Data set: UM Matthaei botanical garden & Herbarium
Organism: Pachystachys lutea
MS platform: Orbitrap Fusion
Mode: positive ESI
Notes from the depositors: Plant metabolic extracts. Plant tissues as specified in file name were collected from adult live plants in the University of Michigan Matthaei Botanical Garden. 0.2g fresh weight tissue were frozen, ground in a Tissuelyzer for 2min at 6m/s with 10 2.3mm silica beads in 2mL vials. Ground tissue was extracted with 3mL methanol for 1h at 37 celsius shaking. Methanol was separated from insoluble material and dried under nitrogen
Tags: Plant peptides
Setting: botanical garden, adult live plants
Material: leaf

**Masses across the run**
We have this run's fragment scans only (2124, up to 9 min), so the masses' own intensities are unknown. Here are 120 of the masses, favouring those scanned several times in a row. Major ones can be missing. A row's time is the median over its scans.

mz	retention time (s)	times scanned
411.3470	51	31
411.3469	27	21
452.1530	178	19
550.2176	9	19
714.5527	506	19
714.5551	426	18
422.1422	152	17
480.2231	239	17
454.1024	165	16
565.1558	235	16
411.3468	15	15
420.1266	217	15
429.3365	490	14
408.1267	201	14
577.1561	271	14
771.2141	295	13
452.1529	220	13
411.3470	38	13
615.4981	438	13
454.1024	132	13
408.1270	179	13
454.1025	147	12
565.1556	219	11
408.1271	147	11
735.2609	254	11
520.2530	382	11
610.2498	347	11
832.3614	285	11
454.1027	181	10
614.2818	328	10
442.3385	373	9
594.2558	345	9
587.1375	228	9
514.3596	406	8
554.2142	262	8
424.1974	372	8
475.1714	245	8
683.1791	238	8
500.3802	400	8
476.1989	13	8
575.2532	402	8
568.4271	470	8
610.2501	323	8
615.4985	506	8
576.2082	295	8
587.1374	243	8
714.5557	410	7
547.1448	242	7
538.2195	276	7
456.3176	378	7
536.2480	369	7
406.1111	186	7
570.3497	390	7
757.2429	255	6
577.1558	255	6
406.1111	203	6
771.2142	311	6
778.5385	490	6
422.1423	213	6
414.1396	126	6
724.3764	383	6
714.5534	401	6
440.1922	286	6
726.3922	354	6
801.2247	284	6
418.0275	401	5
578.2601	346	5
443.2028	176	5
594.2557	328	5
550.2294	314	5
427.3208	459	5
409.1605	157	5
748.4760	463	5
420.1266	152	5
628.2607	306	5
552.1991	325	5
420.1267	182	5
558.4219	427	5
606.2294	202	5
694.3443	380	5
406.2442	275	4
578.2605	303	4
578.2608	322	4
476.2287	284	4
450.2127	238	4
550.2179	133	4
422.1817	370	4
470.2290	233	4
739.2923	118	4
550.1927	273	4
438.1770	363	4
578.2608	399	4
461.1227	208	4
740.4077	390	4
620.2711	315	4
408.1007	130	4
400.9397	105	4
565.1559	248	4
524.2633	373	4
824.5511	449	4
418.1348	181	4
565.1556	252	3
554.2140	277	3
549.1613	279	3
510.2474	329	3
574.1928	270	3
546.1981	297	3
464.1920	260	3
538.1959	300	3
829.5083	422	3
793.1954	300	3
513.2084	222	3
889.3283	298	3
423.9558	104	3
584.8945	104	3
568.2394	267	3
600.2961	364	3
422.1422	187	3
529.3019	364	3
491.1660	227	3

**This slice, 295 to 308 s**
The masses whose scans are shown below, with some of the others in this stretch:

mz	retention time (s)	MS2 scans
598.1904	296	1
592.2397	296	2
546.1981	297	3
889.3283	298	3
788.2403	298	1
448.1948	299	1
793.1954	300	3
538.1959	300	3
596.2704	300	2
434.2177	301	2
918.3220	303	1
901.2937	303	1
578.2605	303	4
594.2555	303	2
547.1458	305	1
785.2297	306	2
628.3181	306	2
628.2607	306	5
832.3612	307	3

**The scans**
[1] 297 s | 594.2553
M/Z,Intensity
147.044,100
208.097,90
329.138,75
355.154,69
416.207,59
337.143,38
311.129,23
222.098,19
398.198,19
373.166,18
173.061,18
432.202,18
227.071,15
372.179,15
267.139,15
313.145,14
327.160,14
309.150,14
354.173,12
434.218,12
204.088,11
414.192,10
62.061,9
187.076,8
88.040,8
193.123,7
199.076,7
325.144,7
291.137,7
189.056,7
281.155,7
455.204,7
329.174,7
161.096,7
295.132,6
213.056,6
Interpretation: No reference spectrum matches. Candidate ion formulas, none certain: C29H40NO12+ 0.75. Assuming C29H40NO12+: assigned ions: 434.218 C23H32NO7+, 432.202 C23H30NO7+, 416.207 C23H30NO6+, 414.192 C23H28NO6+, 398.198 C23H28NO5+, 373.166 C21H25O6+, 372.179 C21H26NO5+, 355.154 C21H23O5+, 337.143 C21H21O4+, 329.174 C20H25O4+, 329.138 C19H21O5+, 327.160 C20H23O4+, 325.144 C20H21O4+, 313.145 C19H21O4+, 311.129 C19H19O4+, 295.132 C19H19O3+, 291.137 C20H19O2+, 281.155 C19H21O2+, 267.139 C18H19O2+, 227.071 C14H11O3+, 222.098 C8H16NO6+, 208.097 C11H14NO3+, 204.088 C8H14NO5+, 199.076 C13H11O2+, 193.123 C12H17O2+, 189.056 C11H9O3+, 187.076 C12H11O2+, 173.061 C11H9O2+, 161.096 C11H13O+, 147.044 C9H7O2+. Losses from the precursor: C6H10O5 to 432.202, C6H12O6 to 414.192.

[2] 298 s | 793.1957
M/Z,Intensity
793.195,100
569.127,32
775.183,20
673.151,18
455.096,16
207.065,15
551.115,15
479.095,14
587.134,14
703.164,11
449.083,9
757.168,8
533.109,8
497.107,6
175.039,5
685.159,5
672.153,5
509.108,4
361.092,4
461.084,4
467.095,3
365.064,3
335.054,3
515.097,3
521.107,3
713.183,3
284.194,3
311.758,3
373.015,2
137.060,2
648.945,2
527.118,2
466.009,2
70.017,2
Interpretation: Likely formula C37H38O18 ([M+Na]+, ion C37H38NaO18+). (p = 0.96). Likely class: Flavonoids.
Possible structures for C37H38O18 [M+Na]+ (probability):
COc1cc(C=CC(=O)OC2C(c3c(O)c(C4OC(CO)C(O)C(O)C4O)c(O)c4c(=O)cc(-c5ccc(O)cc5)oc34)OCC(O)C2O)cc(OC)c1O, p=10%
not listed, p=90%
Annotated peaks:
137.060: C8H9O2+
175.039: C10H7O3+
207.065: C11H11O4+
335.054: C17H12NaO6+
361.092: C18H17O8+
365.064: C18H14NaO7+
449.083: C22H18NaO9+
461.084: C23H18NaO9+
467.095: C22H20NaO10+
479.095: C23H20NaO10+
533.109: C28H21O11+
551.115: C26H24NaO12+
569.127: C26H26NaO13+
587.134: C35H23O9+
673.151: C33H30NaO14+
713.183: C36H34NaO14+
775.183: C37H36NaO17+
793.195: C37H38NaO18+ precursor

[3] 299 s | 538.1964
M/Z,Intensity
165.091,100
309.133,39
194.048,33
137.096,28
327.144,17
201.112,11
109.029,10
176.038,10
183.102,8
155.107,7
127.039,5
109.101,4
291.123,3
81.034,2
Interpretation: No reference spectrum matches. Candidate ion formulas, none certain: C22H36NO12S+ 0.13. Fragments with one fitting formula: 155.107 C9H15O2+, 137.096 C9H13O+, 109.029 C6H5O2+.

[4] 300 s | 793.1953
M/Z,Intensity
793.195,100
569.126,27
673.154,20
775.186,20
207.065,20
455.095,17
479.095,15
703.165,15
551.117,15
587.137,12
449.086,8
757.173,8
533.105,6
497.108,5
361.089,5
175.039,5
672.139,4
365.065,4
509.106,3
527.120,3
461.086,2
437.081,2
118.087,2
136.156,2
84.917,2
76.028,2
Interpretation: Likely formula C37H38O18 ([M+Na]+, ion C37H38NaO18+). (p = 0.98). Likely class: Flavonoids.
Possible structures for C37H38O18 [M+Na]+ (probability):
COc1cc(C=CC(=O)OC2C(c3c(O)c(C4OC(CO)C(O)C(O)C4O)c(O)c4c(=O)cc(-c5ccc(O)cc5)oc34)OCC(O)C2O)cc(OC)c1O, p=10%
not listed, p=90%
Annotated peaks:
175.039: C10H7O3+
207.065: C11H11O4+
361.089: C16H18NaO8+
455.095: C21H20NaO10+
479.095: C23H20NaO10+
509.106: C24H22NaO11+
527.120: C26H23O12+
533.105: C26H22NaO11+
569.126: C26H26NaO13+
587.137: C26H28NaO14+
775.186: C37H36NaO17+
793.195: C37H38NaO18+ precursor

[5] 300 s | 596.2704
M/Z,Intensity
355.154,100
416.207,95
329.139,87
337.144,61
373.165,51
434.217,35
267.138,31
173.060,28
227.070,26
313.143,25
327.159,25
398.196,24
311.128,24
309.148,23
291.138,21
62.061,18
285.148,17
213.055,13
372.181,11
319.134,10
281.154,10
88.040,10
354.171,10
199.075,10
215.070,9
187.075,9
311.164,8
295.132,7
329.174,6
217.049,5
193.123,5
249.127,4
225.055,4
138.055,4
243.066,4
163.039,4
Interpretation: The ion is C29H42NO12+. (p = 0.93).
Annotated peaks:
62.061: C2H8NO+
88.040: C3H6NO2+
173.060: C11H9O2+
187.075: C12H11O2+
193.123: C12H17O2+
199.075: C13H11O2+
213.055: C13H9O3+
215.070: C13H11O3+
217.049: C12H9O4+
227.070: C14H11O3+
249.127: C18H17O+
267.138: C18H19O2+
281.154: C19H21O2+
285.148: C18H21O3+
291.138: C20H19O2+
295.132: C19H19O3+
309.148: C20H21O3+
311.128: C19H19O4+
311.164: C20H23O3+
313.143: C19H21O4+
319.134: C21H19O3+
327.159: C20H23O4+
329.139: C19H21O5+
354.171: C21H24NO4+
355.154: C21H23O5+
372.181: C21H26NO5+
373.165: C21H25O6+
398.196: C23H28NO5+
416.207: C23H30NO6+
434.217: C23H32NO7+

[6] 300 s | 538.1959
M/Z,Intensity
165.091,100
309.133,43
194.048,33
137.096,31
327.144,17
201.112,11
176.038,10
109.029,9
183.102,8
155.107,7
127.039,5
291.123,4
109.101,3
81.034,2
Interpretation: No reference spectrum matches. Candidate ion formulas, none certain: C22H36NO12S+ 0.39. Fragments with one fitting formula: 155.107 C9H15O2+, 137.096 C9H13O+, 109.029 C6H5O2+.

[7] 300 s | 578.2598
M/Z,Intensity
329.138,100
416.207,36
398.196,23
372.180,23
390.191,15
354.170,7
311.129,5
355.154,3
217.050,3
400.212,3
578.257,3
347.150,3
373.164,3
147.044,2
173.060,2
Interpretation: Tentative composition C29H40NO11+. This scan alone may not settle the call. (p = 0.75).
Annotated peaks:
311.129: C19H19O4+
329.138: C19H21O5+
354.170: C21H24NO4+
372.180: C21H26NO5+
390.191: C21H28NO6+
398.196: C23H28NO5+
416.207: C23H30NO6+
578.257: C29H40NO11+ precursor

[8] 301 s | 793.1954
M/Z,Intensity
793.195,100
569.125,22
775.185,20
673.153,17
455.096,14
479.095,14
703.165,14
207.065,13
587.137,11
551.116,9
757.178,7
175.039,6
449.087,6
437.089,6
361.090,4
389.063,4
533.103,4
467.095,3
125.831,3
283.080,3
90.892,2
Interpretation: The ion is C37H38NaO18+. (p = 0.98). Likely class: Flavonoids.
Annotated peaks:
175.039: C10H7O3+
207.065: C11H11O4+
283.080: C11H16NaO7+
361.090: C16H18NaO8+
389.063: C20H14NaO7+
449.087: C24H17O9+
467.095: C22H20NaO10+
479.095: C23H20NaO10+
551.116: C26H24NaO12+
587.137: C26H28NaO14+
673.153: C33H30NaO14+
775.185: C37H36NaO17+
793.195: C37H38NaO18+ precursor

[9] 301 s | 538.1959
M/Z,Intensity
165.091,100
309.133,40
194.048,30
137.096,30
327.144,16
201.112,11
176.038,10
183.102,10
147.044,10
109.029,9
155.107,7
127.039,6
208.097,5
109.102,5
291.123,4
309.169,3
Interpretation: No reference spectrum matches. Candidate ion formulas, none certain: C22H36NO12S+ 0.37. Fragments with one fitting formula: 155.107 C9H15O2+, 137.096 C9H13O+, 127.039 C6H7O3+, 109.029 C6H5O2+.

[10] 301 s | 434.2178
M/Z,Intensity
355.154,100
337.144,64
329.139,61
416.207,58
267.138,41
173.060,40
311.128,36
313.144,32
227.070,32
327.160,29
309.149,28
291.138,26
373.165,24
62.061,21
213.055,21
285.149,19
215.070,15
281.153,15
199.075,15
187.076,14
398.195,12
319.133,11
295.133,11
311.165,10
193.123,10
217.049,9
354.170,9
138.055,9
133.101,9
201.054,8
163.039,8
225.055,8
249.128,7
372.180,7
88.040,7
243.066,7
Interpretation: The ion is C23H32NO7+. (p = 0.99).
Annotated peaks:
62.061: C2H8NO+
88.040: C3H6NO2+
133.101: C10H13+
138.055: C7H8NO2+
163.039: C9H7O3+
173.060: C11H9O2+
187.076: C12H11O2+
193.123: C12H17O2+
199.075: C13H11O2+
201.054: C12H9O3+
213.055: C13H9O3+
215.070: C13H11O3+
217.049: C12H9O4+
225.055: C14H9O3+
227.070: C14H11O3+
243.066: C14H11O4+
267.138: C18H19O2+
281.153: C19H21O2+
285.149: C18H21O3+
291.138: C20H19O2+
309.149: C20H21O3+
311.165: C20H23O3+
313.144: C19H21O4+
319.133: C21H19O3+
327.160: C20H23O4+
329.139: C19H21O5+
337.144: C21H21O4+
354.170: C21H24NO4+
355.154: C21H23O5+
372.180: C21H26NO5+
373.165: C21H25O6+
416.207: C23H30NO6+

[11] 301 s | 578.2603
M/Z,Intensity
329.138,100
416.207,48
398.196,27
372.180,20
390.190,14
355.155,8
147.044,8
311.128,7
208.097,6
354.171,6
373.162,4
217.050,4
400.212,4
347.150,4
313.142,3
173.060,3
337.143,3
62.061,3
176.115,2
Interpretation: Tentative composition C29H40NO11+. This scan alone may not settle the call. (p = 0.76).
Annotated peaks:
147.044: C9H7O2+
208.097: C11H14NO3+
217.050: C12H9O4+
311.128: C19H19O4+
329.138: C19H21O5+
354.171: C21H24NO4+
355.155: C21H23O5+
372.180: C21H26NO5+
390.190: C18H30O9+•
398.196: C23H28NO5+
400.212: C23H30NO5+
416.207: C23H30NO6+

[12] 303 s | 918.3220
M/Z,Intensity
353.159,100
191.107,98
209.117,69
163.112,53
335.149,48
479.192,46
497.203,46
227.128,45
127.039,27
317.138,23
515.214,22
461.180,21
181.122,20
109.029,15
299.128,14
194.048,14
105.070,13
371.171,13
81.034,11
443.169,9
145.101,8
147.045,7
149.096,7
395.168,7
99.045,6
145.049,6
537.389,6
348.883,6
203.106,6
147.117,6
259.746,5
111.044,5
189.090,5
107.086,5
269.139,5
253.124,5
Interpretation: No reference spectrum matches. Formula: undetermined. Fragments with one fitting formula: 163.112 C11H15O+, 149.096 C10H13O+, 147.117 C11H15+, 145.101 C11H13+, 127.039 C6H7O3+, 111.044 C6H7O2+, 109.029 C6H5O2+, 107.086 C8H11+, 105.070 C8H9+, 99.045 C5H7O2+, 81.034 C5H5O+.

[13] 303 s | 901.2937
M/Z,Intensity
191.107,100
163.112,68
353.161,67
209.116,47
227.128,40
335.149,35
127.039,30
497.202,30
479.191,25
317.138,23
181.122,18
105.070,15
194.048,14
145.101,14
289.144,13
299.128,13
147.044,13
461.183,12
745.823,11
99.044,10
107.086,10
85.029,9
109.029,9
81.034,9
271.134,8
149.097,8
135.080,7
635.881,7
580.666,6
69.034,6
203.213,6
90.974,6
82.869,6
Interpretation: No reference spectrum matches. Formula: undetermined. Fragments with one fitting formula: 163.112 C11H15O+, 149.097 C10H13O+, 145.101 C11H13+, 135.080 C9H11O+, 127.039 C6H7O3+, 109.029 C6H5O2+, 107.086 C8H11+, 105.070 C8H9+, 85.029 C4H5O2+, 81.034 C5H5O+.

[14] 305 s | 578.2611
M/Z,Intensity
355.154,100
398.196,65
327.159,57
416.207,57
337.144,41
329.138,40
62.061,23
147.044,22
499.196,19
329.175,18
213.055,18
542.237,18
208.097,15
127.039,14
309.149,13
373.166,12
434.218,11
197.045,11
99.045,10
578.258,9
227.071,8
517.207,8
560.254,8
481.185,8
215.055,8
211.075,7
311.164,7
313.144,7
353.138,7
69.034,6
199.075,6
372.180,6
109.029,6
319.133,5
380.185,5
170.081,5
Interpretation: Tentative composition C29H40NO11+. (p = 0.78).
Annotated peaks:
62.061: C2H8NO+
69.034: C4H5O+
99.045: C5H7O2+
109.029: C6H5O2+
127.039: C6H7O3+
147.044: C9H7O2+
170.081: C8H12NO3+
197.045: C9H9O5+
199.075: C13H11O2+
208.097: C11H14NO3+
211.075: C14H11O2+
213.055: C13H9O3+
215.055: C9H11O6+
227.071: C14H11O3+
309.149: C20H21O3+
311.164: C20H23O3+
313.144: C19H21O4+
327.159: C20H23O4+
329.138: C19H21O5+
329.175: C20H25O4+
337.144: C21H21O4+
353.138: C21H21O5+
355.154: C21H23O5+
372.180: C21H26NO5+
373.166: C21H25O6+
380.185: C23H26NO4+
398.196: C23H28NO5+
416.207: C23H30NO6+
434.218: C23H32NO7+
481.185: C27H29O8+
499.196: C27H31O9+
517.207: C27H33O10+
542.237: C29H36NO9+
578.258: C29H40NO11+ precursor

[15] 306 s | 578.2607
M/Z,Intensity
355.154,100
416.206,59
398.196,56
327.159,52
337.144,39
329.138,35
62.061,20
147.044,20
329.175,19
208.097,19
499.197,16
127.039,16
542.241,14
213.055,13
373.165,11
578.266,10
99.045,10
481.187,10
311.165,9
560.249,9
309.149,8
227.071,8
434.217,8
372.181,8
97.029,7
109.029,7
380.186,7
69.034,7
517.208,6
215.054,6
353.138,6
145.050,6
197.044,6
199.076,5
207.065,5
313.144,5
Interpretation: Tentative composition C29H40NO11+. (p = 0.78).
Annotated peaks:
62.061: C2H8NO+
69.034: C4H5O+
97.029: C5H5O2+
99.045: C5H7O2+
109.029: C6H5O2+
127.039: C6H7O3+
145.050: C6H9O4+
147.044: C9H7O2+
197.044: C9H9O5+
199.076: C13H11O2+
207.065: C11H11O4+
208.097: C11H14NO3+
213.055: C13H9O3+
227.071: C14H11O3+
309.149: C20H21O3+
311.165: C20H23O3+
313.144: C19H21O4+
327.159: C20H23O4+
329.138: C19H21O5+
329.175: C20H25O4+
337.144: C21H21O4+
353.138: C21H21O5+
355.154: C21H23O5+
372.181: C21H26NO5+
373.165: C21H25O6+
380.186: C23H26NO4+
398.196: C23H28NO5+
416.206: C23H30NO6+
434.217: C23H32NO7+
481.187: C27H29O8+
499.197: C27H31O9+
517.208: C27H33O10+
542.241: C29H36NO9+
560.249: C29H38NO10+
578.266: C29H40NO11+ precursor

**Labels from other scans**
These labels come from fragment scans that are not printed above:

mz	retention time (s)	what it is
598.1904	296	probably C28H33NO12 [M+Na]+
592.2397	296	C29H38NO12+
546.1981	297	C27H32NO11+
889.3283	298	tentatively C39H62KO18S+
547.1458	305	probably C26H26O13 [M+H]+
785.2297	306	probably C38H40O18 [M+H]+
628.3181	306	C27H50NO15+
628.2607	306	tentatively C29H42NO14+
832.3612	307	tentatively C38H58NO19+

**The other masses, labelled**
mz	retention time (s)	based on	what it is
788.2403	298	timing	probably [M+NH4]+ of the molecule that gives 793.1954 (C37H38O18)
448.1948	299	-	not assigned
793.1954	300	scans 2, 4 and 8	probably C37H38O18 [M+Na]+
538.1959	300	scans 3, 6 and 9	not assigned
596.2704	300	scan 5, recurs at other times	C29H42NO12+ (perhaps background, or a peak's tail)
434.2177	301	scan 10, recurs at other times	C23H32NO7+ (perhaps background, or a peak's tail)
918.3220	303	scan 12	not assigned
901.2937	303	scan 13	not assigned
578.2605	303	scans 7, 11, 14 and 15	tentatively C29H40NO11+
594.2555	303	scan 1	not assigned

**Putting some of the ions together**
- At 300 s, 2 masses probably come from one molecule, C37H38O18: 793.1954 [M+Na]+ and 788.2403 [M+NH4]+.